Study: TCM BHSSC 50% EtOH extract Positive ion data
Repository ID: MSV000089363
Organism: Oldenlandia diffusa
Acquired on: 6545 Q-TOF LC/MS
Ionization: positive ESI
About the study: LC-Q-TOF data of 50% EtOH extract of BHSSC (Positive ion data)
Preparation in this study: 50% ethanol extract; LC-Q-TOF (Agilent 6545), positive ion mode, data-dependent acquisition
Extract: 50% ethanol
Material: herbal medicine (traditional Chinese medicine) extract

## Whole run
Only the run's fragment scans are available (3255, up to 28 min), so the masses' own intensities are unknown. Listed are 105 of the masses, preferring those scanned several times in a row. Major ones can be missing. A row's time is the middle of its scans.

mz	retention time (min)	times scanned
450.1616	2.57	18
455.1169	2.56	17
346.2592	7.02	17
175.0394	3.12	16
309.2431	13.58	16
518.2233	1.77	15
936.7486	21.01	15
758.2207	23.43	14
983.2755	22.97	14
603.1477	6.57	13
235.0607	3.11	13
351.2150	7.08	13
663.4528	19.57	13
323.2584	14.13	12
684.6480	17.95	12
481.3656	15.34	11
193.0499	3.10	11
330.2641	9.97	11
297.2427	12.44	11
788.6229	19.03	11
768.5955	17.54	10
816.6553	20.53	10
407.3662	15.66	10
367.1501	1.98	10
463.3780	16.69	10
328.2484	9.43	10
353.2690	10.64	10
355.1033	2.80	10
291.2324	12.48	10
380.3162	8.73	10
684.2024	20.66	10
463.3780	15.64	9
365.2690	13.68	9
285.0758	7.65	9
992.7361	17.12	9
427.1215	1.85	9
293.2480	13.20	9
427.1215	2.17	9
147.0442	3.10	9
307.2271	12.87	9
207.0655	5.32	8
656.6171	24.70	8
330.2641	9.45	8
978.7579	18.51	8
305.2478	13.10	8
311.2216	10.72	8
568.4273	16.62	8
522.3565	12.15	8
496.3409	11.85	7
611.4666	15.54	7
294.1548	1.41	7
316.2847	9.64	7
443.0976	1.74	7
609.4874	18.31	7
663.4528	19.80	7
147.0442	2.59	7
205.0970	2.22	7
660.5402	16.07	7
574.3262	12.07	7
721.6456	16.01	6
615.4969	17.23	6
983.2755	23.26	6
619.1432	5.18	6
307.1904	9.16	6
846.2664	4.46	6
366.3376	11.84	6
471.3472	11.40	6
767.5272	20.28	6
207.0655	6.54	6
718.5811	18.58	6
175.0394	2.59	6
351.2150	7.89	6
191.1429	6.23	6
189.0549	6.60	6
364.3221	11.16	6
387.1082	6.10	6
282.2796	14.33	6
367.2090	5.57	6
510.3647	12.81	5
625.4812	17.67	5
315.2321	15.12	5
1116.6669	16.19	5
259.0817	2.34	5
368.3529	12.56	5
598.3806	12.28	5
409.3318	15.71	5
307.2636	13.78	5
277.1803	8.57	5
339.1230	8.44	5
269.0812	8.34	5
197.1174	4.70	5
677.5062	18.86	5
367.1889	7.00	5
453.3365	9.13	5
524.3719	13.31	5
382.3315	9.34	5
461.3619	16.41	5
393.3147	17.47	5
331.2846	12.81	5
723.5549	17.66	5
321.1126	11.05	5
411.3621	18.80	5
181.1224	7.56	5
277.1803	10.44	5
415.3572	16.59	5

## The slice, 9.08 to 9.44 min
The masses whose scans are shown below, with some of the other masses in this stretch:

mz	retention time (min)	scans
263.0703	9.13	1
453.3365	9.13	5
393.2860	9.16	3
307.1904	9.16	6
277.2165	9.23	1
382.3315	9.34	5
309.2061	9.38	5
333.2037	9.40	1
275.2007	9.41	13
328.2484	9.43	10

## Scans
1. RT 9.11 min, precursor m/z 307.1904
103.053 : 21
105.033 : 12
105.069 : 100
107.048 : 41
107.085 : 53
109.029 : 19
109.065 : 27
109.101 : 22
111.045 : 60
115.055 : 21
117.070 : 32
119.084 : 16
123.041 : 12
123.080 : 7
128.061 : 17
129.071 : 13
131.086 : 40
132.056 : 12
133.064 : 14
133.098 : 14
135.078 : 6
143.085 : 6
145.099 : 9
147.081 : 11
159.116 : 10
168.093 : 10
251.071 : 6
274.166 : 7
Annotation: Likely formula C18H26O4 ([M+H]+, ion C18H27O4+).
Peak assignments:
- 103.053 = C8H7+
- 105.033 = C7H5O+
- 105.069 = C8H9+
- 107.048 = C7H7O+
- 107.085 = C8H11+
- 109.029 = C6H5O2+
- 109.065 = C7H9O+
- 109.101 = C8H13+
- 111.045 = C6H7O2+
- 115.055 = C9H7+
- 117.070 = C9H9+
- 119.084 = C9H11+
- 123.080 = C8H11O+
- 128.061 = C10H8+•
- 131.086 = C10H11+
- 132.056 = C9H8O+•
- 133.064 = C9H9O+
- 143.085 = C11H11+
- 147.081 = C10H11O+
- 159.116 = C12H15+

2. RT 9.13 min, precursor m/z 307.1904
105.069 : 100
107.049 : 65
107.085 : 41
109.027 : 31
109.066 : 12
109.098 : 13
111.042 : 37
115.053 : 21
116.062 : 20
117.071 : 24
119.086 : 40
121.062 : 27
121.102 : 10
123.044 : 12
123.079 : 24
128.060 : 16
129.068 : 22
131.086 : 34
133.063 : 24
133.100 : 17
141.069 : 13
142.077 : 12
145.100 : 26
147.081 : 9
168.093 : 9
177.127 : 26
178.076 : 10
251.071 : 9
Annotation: The ion is C18H27O4+. This scan alone may not settle the call.
Peak assignments:
- 105.069 = C8H9+
- 107.049 = C7H7O+
- 107.085 = C8H11+
- 115.053 = C9H7+
- 116.062 = C9H8+•
- 119.086 = C9H11+
- 123.044 = C7H7O2+
- 141.069 = C11H9+
- 142.077 = C11H10+•
- 145.100 = C11H13+
- 177.127 = C12H17O+

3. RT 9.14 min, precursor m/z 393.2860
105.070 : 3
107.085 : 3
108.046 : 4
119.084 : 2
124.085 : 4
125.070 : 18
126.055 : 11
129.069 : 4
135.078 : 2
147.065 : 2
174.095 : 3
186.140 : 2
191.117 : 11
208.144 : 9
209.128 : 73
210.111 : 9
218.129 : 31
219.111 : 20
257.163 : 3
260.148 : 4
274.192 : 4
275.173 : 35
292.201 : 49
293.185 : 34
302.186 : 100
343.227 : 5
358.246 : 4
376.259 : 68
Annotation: Tentatively CC(C)(C)C(=O)Nc1cc(NC(=O)C(C)(C)C)cc(NC(=O)C(C)(C)C)c1 or a related isomer (C21H33N3O3, [M+NH4]+).
Peak assignments:
- 125.070 = C6H9N2O+
- 126.055 = C6H8NO2+
- 129.069 = C10H9+
- 191.117 = C11H15N2O+
- 208.144 = C11H18N3O+
- 209.128 = C11H17N2O2+
- 210.111 = C11H16NO3+
- 218.129 = C12H16N3O+
- 219.111 = C12H15N2O2+
- 275.173 = C16H23N2O2+
- 292.201 = C16H26N3O2+
- 293.185 = C16H25N2O3+
- 302.186 = C19H26O3+•
- 358.246 = C21H32N3O2+ (H2O + NH3 lost)
- 376.259 = C21H34N3O3+ (NH3 lost)
Structure candidates for C21H33N3O3 [M+NH4]+, most likely first:
- CC(C)(C)C(=O)Nc1cc(NC(=O)C(C)(C)C)cc(NC(=O)C(C)(C)C)c1, p=0.28
- something else, p=0.72

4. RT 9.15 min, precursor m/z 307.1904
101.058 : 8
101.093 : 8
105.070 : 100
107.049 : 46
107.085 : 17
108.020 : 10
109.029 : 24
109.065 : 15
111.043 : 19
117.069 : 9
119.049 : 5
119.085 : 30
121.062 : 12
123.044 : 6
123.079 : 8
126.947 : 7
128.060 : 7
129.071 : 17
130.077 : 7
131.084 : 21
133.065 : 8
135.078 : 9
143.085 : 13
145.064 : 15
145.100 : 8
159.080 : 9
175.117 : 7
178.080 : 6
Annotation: Likely formula C18H26O4 ([M+H]+, ion C18H27O4+).
Peak assignments:
- 105.070 = C8H9+
- 107.049 = C7H7O+
- 107.085 = C8H11+
- 108.020 = C6H4O2+•
- 109.029 = C6H5O2+
- 109.065 = C7H9O+
- 111.043 = C6H7O2+
- 117.069 = C9H9+
- 119.049 = C8H7O+
- 119.085 = C9H11+
- 123.044 = C7H7O2+
- 133.065 = C9H9O+
- 143.085 = C11H11+
- 145.064 = C10H9O+
- 159.080 = C11H11O+

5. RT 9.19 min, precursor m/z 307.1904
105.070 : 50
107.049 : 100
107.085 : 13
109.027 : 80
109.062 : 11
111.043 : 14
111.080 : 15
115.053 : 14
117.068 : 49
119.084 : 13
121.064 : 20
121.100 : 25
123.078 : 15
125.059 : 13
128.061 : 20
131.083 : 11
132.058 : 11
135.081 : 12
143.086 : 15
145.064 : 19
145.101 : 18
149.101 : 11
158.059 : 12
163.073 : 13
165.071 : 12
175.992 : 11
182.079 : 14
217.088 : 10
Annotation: The ion is C18H27O4+.
Peak assignments:
- 105.070 = C8H9+
- 107.049 = C7H7O+
- 107.085 = C8H11+
- 109.027 = C6H5O2+
- 111.043 = C6H7O2+
- 111.080 = C7H11O+
- 115.053 = C9H7+
- 121.064 = C8H9O+
- 125.059 = C7H9O2+
- 128.061 = C10H8+•
- 145.064 = C10H9O+
- 145.101 = C11H13+

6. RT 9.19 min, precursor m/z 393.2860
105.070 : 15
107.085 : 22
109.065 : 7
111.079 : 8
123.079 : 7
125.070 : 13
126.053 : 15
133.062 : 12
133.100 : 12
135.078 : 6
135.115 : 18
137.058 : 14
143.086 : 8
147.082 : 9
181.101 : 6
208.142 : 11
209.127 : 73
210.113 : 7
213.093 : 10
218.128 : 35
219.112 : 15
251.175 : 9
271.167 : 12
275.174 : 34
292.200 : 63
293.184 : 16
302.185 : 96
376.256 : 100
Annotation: Likely formula C21H33N3O3 ([M+NH4]+, ion C21H37N4O3+).
Peak assignments:
- 105.070 = C8H9+
- 107.085 = C8H11+
- 109.065 = C7H9O+
- 111.079 = C7H11O+
- 125.070 = C6H9N2O+
- 126.053 = C4H6N4O+•
- 137.058 = C6H7N3O+•
- 143.086 = C11H11+
- 181.101 = C14H13+
- 209.127 = C11H17N2O2+
- 210.113 = C11H16NO3+
- 218.128 = C12H16N3O+
- 219.112 = C12H15N2O2+
- 251.175 = C14H23N2O2+
- 271.167 = C18H23O2+
- 275.174 = C16H23N2O2+
- 292.200 = C16H26N3O2+
- 293.184 = C16H25N2O3+
- 302.185 = C19H26O3+•
- 376.256 = C21H34N3O3+ (NH3 lost)
Structure candidates for C21H33N3O3 [M+NH4]+, most likely first:
- CC(C)(C)C(=O)Nc1cc(NC(=O)C(C)(C)C)cc(NC(=O)C(C)(C)C)c1, p=0.26
- something else, p=0.74

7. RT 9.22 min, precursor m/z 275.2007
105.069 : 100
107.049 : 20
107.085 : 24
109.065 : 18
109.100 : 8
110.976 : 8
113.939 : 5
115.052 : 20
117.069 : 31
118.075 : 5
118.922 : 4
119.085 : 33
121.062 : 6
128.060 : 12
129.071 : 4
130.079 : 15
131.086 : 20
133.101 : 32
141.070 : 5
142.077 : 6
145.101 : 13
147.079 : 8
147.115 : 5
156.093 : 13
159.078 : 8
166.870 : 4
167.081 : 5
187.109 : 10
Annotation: The ion is C18H27O2+.
Peak assignments:
- 105.069 = C8H9+
- 107.049 = C7H7O+
- 107.085 = C8H11+
- 109.065 = C7H9O+
- 109.100 = C8H13+
- 117.069 = C9H9+
- 119.085 = C9H11+
- 141.070 = C11H9+
- 145.101 = C11H13+
- 147.079 = C10H11O+
- 156.093 = C12H12+•

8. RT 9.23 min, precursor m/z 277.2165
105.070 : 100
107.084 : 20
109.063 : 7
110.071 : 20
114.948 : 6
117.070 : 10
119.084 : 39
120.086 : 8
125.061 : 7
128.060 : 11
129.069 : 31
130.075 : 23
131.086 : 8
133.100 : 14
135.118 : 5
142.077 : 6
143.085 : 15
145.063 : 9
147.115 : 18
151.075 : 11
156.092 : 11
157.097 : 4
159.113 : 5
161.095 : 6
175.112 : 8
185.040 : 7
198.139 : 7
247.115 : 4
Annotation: Likely formula C18H28O2 ([M+H]+, ion C18H29O2+).
Peak assignments:
- 105.070 = C8H9+
- 117.070 = C9H9+
- 129.069 = C10H9+
- 131.086 = C10H11+
- 143.085 = C11H11+
- 145.063 = C10H9O+
- 151.075 = C9H11O2+
- 161.095 = C11H13O+
- 175.112 = C12H15O+
Structure candidates for C18H28O2 [M+H]+, most likely first:
- 19-Nor-5-androstenediol, CC12CCC3C4CCC(O)CC4=CCC3C1CCC2O, p=0.24
- 17beta-hydroxy-5beta-estran-3-one, CC12CCC3C4CCC(=O)CC4CCC3C1CCC2O, p=0.07
- 19 norandrosterone, CC12CCC3C4CCC(O)CC4CCC3C1CCC2=O, p=0.05
- something else, p=0.64

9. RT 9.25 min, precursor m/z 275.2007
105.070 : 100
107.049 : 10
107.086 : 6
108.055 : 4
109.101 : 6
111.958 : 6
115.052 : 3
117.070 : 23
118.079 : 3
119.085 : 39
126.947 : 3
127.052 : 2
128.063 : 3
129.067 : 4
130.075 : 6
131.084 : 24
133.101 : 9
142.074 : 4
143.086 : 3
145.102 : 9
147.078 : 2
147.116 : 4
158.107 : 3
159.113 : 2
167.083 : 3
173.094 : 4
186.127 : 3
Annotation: The ion is C18H27O2+.
Peak assignments:
- 105.070 = C8H9+
- 107.049 = C7H7O+
- 107.086 = C8H11+
- 109.101 = C8H13+
- 117.070 = C9H9+
- 119.085 = C9H11+
- 145.102 = C11H13+
- 147.116 = C11H15+

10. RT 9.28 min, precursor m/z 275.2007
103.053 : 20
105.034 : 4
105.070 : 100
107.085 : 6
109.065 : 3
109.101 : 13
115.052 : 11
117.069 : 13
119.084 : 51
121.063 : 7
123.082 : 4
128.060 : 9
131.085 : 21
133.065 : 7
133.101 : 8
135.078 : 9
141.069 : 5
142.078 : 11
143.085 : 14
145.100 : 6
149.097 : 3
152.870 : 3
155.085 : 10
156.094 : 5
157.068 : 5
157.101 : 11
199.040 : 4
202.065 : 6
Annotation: The ion is C18H27O2+.
Peak assignments:
- 103.053 = C8H7+
- 105.070 = C8H9+
- 107.085 = C8H11+
- 109.101 = C8H13+
- 117.069 = C9H9+
- 119.084 = C9H11+
- 131.085 = C10H11+
- 133.065 = C9H9O+
- 141.069 = C11H9+
- 142.078 = C11H10+•
- 143.085 = C11H11+
- 145.100 = C11H13+
- 157.101 = C12H13+

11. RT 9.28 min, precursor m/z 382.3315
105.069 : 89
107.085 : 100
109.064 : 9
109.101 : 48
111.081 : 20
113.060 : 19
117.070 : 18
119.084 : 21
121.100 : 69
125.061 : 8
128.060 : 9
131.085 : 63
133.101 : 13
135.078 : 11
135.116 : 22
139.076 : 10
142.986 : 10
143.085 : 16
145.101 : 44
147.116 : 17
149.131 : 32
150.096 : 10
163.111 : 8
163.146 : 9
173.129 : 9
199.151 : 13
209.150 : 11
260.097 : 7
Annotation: Best ion formula, uncertain: C23H44NO3+. This scan alone may not settle the call.
Peak assignments:
- 105.069 = C8H9+
- 107.085 = C8H11+
- 109.064 = C7H9O+
- 109.101 = C8H13+
- 111.081 = C7H11O+
- 113.060 = C6H9O2+
- 117.070 = C9H9+
- 119.084 = C9H11+
- 131.085 = C10H11+
- 135.116 = C10H15+
- 143.085 = C11H11+
- 145.101 = C11H13+
- 147.116 = C11H15+
- 149.131 = C11H17+
- 163.111 = C11H15O+

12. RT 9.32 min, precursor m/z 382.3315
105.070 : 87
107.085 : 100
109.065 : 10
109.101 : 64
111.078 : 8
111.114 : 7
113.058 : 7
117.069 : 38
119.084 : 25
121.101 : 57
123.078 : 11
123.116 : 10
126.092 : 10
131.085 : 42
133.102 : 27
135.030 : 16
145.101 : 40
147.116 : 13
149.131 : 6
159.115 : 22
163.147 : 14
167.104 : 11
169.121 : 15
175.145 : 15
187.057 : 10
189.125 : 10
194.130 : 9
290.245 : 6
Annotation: The ion is C23H44NO3+.
Peak assignments:
- 105.070 = C8H9+
- 107.085 = C8H11+
- 109.065 = C7H9O+
- 109.101 = C8H13+
- 113.058 = C6H9O2+
- 117.069 = C9H9+
- 119.084 = C9H11+
- 123.116 = C9H15+
- 131.085 = C10H11+
- 145.101 = C11H13+
- 147.116 = C11H15+
- 149.131 = C11H17+
- 159.115 = C12H15+
- 163.147 = C12H19+
- 169.121 = C10H17O2+

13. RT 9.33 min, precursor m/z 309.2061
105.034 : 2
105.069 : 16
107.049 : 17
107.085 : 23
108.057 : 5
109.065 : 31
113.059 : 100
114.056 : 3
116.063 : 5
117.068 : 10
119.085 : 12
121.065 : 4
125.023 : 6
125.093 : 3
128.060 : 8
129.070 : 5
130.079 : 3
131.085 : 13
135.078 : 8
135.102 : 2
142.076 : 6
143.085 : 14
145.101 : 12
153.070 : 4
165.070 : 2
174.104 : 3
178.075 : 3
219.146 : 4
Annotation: The ion is C18H29O4+.
Peak assignments:
- 105.069 = C8H9+
- 107.049 = C7H7O+
- 107.085 = C8H11+
- 109.065 = C7H9O+
- 113.059 = C6H9O2+
- 119.085 = C9H11+
- 121.065 = C8H9O+
- 125.023 = C6H5O3+
- 129.070 = C10H9+
- 131.085 = C10H11+
- 143.085 = C11H11+
- 145.101 = C11H13+

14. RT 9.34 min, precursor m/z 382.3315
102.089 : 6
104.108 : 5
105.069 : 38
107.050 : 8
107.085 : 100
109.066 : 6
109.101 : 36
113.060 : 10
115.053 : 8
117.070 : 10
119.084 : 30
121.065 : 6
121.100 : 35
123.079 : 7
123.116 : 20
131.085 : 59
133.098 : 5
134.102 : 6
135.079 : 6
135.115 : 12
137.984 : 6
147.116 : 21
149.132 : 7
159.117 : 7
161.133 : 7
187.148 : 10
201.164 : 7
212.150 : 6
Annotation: The ion is C23H44NO3+.
Peak assignments:
- 105.069 = C8H9+
- 107.085 = C8H11+
- 109.101 = C8H13+
- 113.060 = C6H9O2+
- 119.084 = C9H11+
- 121.065 = C8H9O+
- 123.116 = C9H15+
- 131.085 = C10H11+
- 135.079 = C9H11O+
- 147.116 = C11H15+
- 149.132 = C11H17+
- 159.117 = C12H15+
- 161.133 = C12H17+
- 187.148 = C14H19+
- 201.164 = C15H21+

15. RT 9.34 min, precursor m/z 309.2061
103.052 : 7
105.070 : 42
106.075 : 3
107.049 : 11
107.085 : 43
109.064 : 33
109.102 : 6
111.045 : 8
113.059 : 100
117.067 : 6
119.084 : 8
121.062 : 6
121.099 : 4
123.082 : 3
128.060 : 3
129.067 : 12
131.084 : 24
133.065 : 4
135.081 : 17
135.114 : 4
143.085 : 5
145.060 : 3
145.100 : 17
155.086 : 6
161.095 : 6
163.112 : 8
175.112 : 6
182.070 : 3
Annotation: The ion is C18H29O4+.
Peak assignments:
- 105.070 = C8H9+
- 107.049 = C7H7O+
- 107.085 = C8H11+
- 109.064 = C7H9O+
- 109.102 = C8H13+
- 113.059 = C6H9O2+
- 119.084 = C9H11+
- 131.084 = C10H11+
- 135.081 = C9H11O+
- 143.085 = C11H11+
- 145.100 = C11H13+
- 155.086 = C12H11+
- 161.095 = C11H13O+
- 163.112 = C11H15O+
- 175.112 = C12H15O+

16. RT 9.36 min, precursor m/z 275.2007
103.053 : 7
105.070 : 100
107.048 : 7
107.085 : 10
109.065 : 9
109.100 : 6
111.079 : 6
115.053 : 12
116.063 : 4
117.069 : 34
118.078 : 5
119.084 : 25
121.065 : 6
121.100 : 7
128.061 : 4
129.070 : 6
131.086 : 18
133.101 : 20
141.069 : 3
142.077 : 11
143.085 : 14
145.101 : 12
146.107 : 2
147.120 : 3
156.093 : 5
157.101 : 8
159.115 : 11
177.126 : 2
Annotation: The ion is C18H27O2+.
Peak assignments:
- 105.070 = C8H9+
- 107.048 = C7H7O+
- 107.085 = C8H11+
- 109.065 = C7H9O+
- 109.100 = C8H13+
- 111.079 = C7H11O+
- 117.069 = C9H9+
- 119.084 = C9H11+
- 129.070 = C10H9+
- 131.086 = C10H11+
- 142.077 = C11H10+•
- 143.085 = C11H11+
- 145.101 = C11H13+
- 157.101 = C12H13+

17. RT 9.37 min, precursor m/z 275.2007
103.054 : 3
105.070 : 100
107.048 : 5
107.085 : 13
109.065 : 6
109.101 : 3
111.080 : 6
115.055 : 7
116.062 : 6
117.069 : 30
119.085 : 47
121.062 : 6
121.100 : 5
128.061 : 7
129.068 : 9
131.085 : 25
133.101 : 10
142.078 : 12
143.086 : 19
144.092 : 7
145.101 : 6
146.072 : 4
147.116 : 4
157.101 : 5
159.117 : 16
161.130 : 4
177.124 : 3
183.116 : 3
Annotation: The ion is C18H27O2+.
Peak assignments:
- 105.070 = C8H9+
- 107.048 = C7H7O+
- 107.085 = C8H11+
- 109.065 = C7H9O+
- 111.080 = C7H11O+
- 115.055 = C9H7+
- 117.069 = C9H9+
- 119.085 = C9H11+
- 131.085 = C10H11+
- 142.078 = C11H10+•
- 145.101 = C11H13+
- 157.101 = C12H13+
- 159.117 = C12H15+

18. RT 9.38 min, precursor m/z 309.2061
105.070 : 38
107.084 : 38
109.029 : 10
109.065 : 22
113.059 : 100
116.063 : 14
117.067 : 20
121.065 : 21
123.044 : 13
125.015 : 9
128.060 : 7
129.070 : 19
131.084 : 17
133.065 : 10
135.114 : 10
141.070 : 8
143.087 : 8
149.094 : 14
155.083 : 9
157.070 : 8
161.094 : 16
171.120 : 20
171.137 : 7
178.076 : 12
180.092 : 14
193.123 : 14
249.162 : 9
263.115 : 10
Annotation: The ion is C18H29O4+.
Peak assignments:
- 105.070 = C8H9+
- 109.029 = C6H5O2+
- 109.065 = C7H9O+
- 113.059 = C6H9O2+
- 121.065 = C8H9O+
- 123.044 = C7H7O2+
- 129.070 = C10H9+
- 133.065 = C9H9O+
- 141.070 = C11H9+
- 171.137 = C10H19O2+

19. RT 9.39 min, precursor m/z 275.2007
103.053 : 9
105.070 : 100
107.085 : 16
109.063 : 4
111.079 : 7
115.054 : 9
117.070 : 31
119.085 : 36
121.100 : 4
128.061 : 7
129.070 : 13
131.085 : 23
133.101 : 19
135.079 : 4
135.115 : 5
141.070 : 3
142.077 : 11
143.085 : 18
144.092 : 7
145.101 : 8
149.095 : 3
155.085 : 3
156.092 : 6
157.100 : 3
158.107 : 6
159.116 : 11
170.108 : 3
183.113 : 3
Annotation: The ion is C18H27O2+.
Peak assignments:
- 103.053 = C8H7+
- 105.070 = C8H9+
- 107.085 = C8H11+
- 111.079 = C7H11O+
- 115.054 = C9H7+
- 117.070 = C9H9+
- 119.085 = C9H11+
- 129.070 = C10H9+
- 131.085 = C10H11+
- 135.079 = C9H11O+
- 142.077 = C11H10+•
- 143.085 = C11H11+
- 145.101 = C11H13+
- 159.116 = C12H15+

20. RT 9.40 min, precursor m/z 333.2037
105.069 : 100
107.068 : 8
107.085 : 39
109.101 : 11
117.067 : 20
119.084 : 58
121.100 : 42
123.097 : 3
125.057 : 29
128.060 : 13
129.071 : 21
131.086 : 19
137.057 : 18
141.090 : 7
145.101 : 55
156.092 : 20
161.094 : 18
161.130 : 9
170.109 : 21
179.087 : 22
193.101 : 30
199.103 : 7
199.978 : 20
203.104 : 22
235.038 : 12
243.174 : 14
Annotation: Best ion formula, uncertain: C18H30NaO4+.
Peak assignments:
- 105.069 = C8H9+
- 107.085 = C8H11+
- 109.101 = C8H13+
- 125.057 = C5H10NaO2+
- 131.086 = C10H11+
- 137.057 = C6H10NaO2+
- 141.090 = C8H13O2+
- 145.101 = C11H13+
- 156.092 = C12H12+•
- 170.109 = C13H14+•
- 203.104 = C11H16NaO2+
- 243.174 = C17H23O+

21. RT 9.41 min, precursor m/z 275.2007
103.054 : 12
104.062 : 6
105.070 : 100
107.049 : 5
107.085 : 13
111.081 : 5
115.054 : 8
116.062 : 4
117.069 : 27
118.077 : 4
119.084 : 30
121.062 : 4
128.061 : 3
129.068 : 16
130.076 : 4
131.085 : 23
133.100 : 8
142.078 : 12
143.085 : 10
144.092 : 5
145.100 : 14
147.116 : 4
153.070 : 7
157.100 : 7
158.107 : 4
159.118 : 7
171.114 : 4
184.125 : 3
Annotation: The ion is C18H27O2+.
Peak assignments:
- 103.054 = C8H7+
- 105.070 = C8H9+
- 107.049 = C7H7O+
- 107.085 = C8H11+
- 111.081 = C7H11O+
- 115.054 = C9H7+
- 117.069 = C9H9+
- 119.084 = C9H11+
- 131.085 = C10H11+
- 142.078 = C11H10+•
- 143.085 = C11H11+
- 145.100 = C11H13+
- 147.116 = C11H15+
- 157.100 = C12H13+

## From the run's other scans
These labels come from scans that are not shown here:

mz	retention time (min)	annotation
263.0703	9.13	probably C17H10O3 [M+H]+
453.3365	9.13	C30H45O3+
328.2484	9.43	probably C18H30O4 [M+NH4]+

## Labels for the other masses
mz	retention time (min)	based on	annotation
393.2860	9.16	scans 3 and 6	tentatively CC(C)(C)C(=O)Nc1cc(NC(=O)C(C)(C)C)cc(NC(=O)C(C)(C)C)c1 or an isomer, C21H33N3O3 [M+NH4]+, usually a lab contaminant
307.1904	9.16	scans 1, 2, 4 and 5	probably C18H26O4 [M+H]+
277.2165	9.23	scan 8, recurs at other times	probably C18H28O2 [M+H]+ (perhaps background, or a peak's tail)
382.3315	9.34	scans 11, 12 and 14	tentatively C23H44NO3+
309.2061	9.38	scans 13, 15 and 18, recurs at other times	C18H29O4+ (perhaps background, or a peak's tail)
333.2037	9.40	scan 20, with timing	probably [M+Na]+ of the molecule that gives 328.2484 (C18H30O4)
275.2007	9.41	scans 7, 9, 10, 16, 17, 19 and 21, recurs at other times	C18H27O2+ (perhaps background, or a peak's tail)

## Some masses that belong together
- At 9.43 min, 2 masses probably come from one molecule, C18H30O4: 328.2484 [M+NH4]+ and 333.2037 [M+Na]+.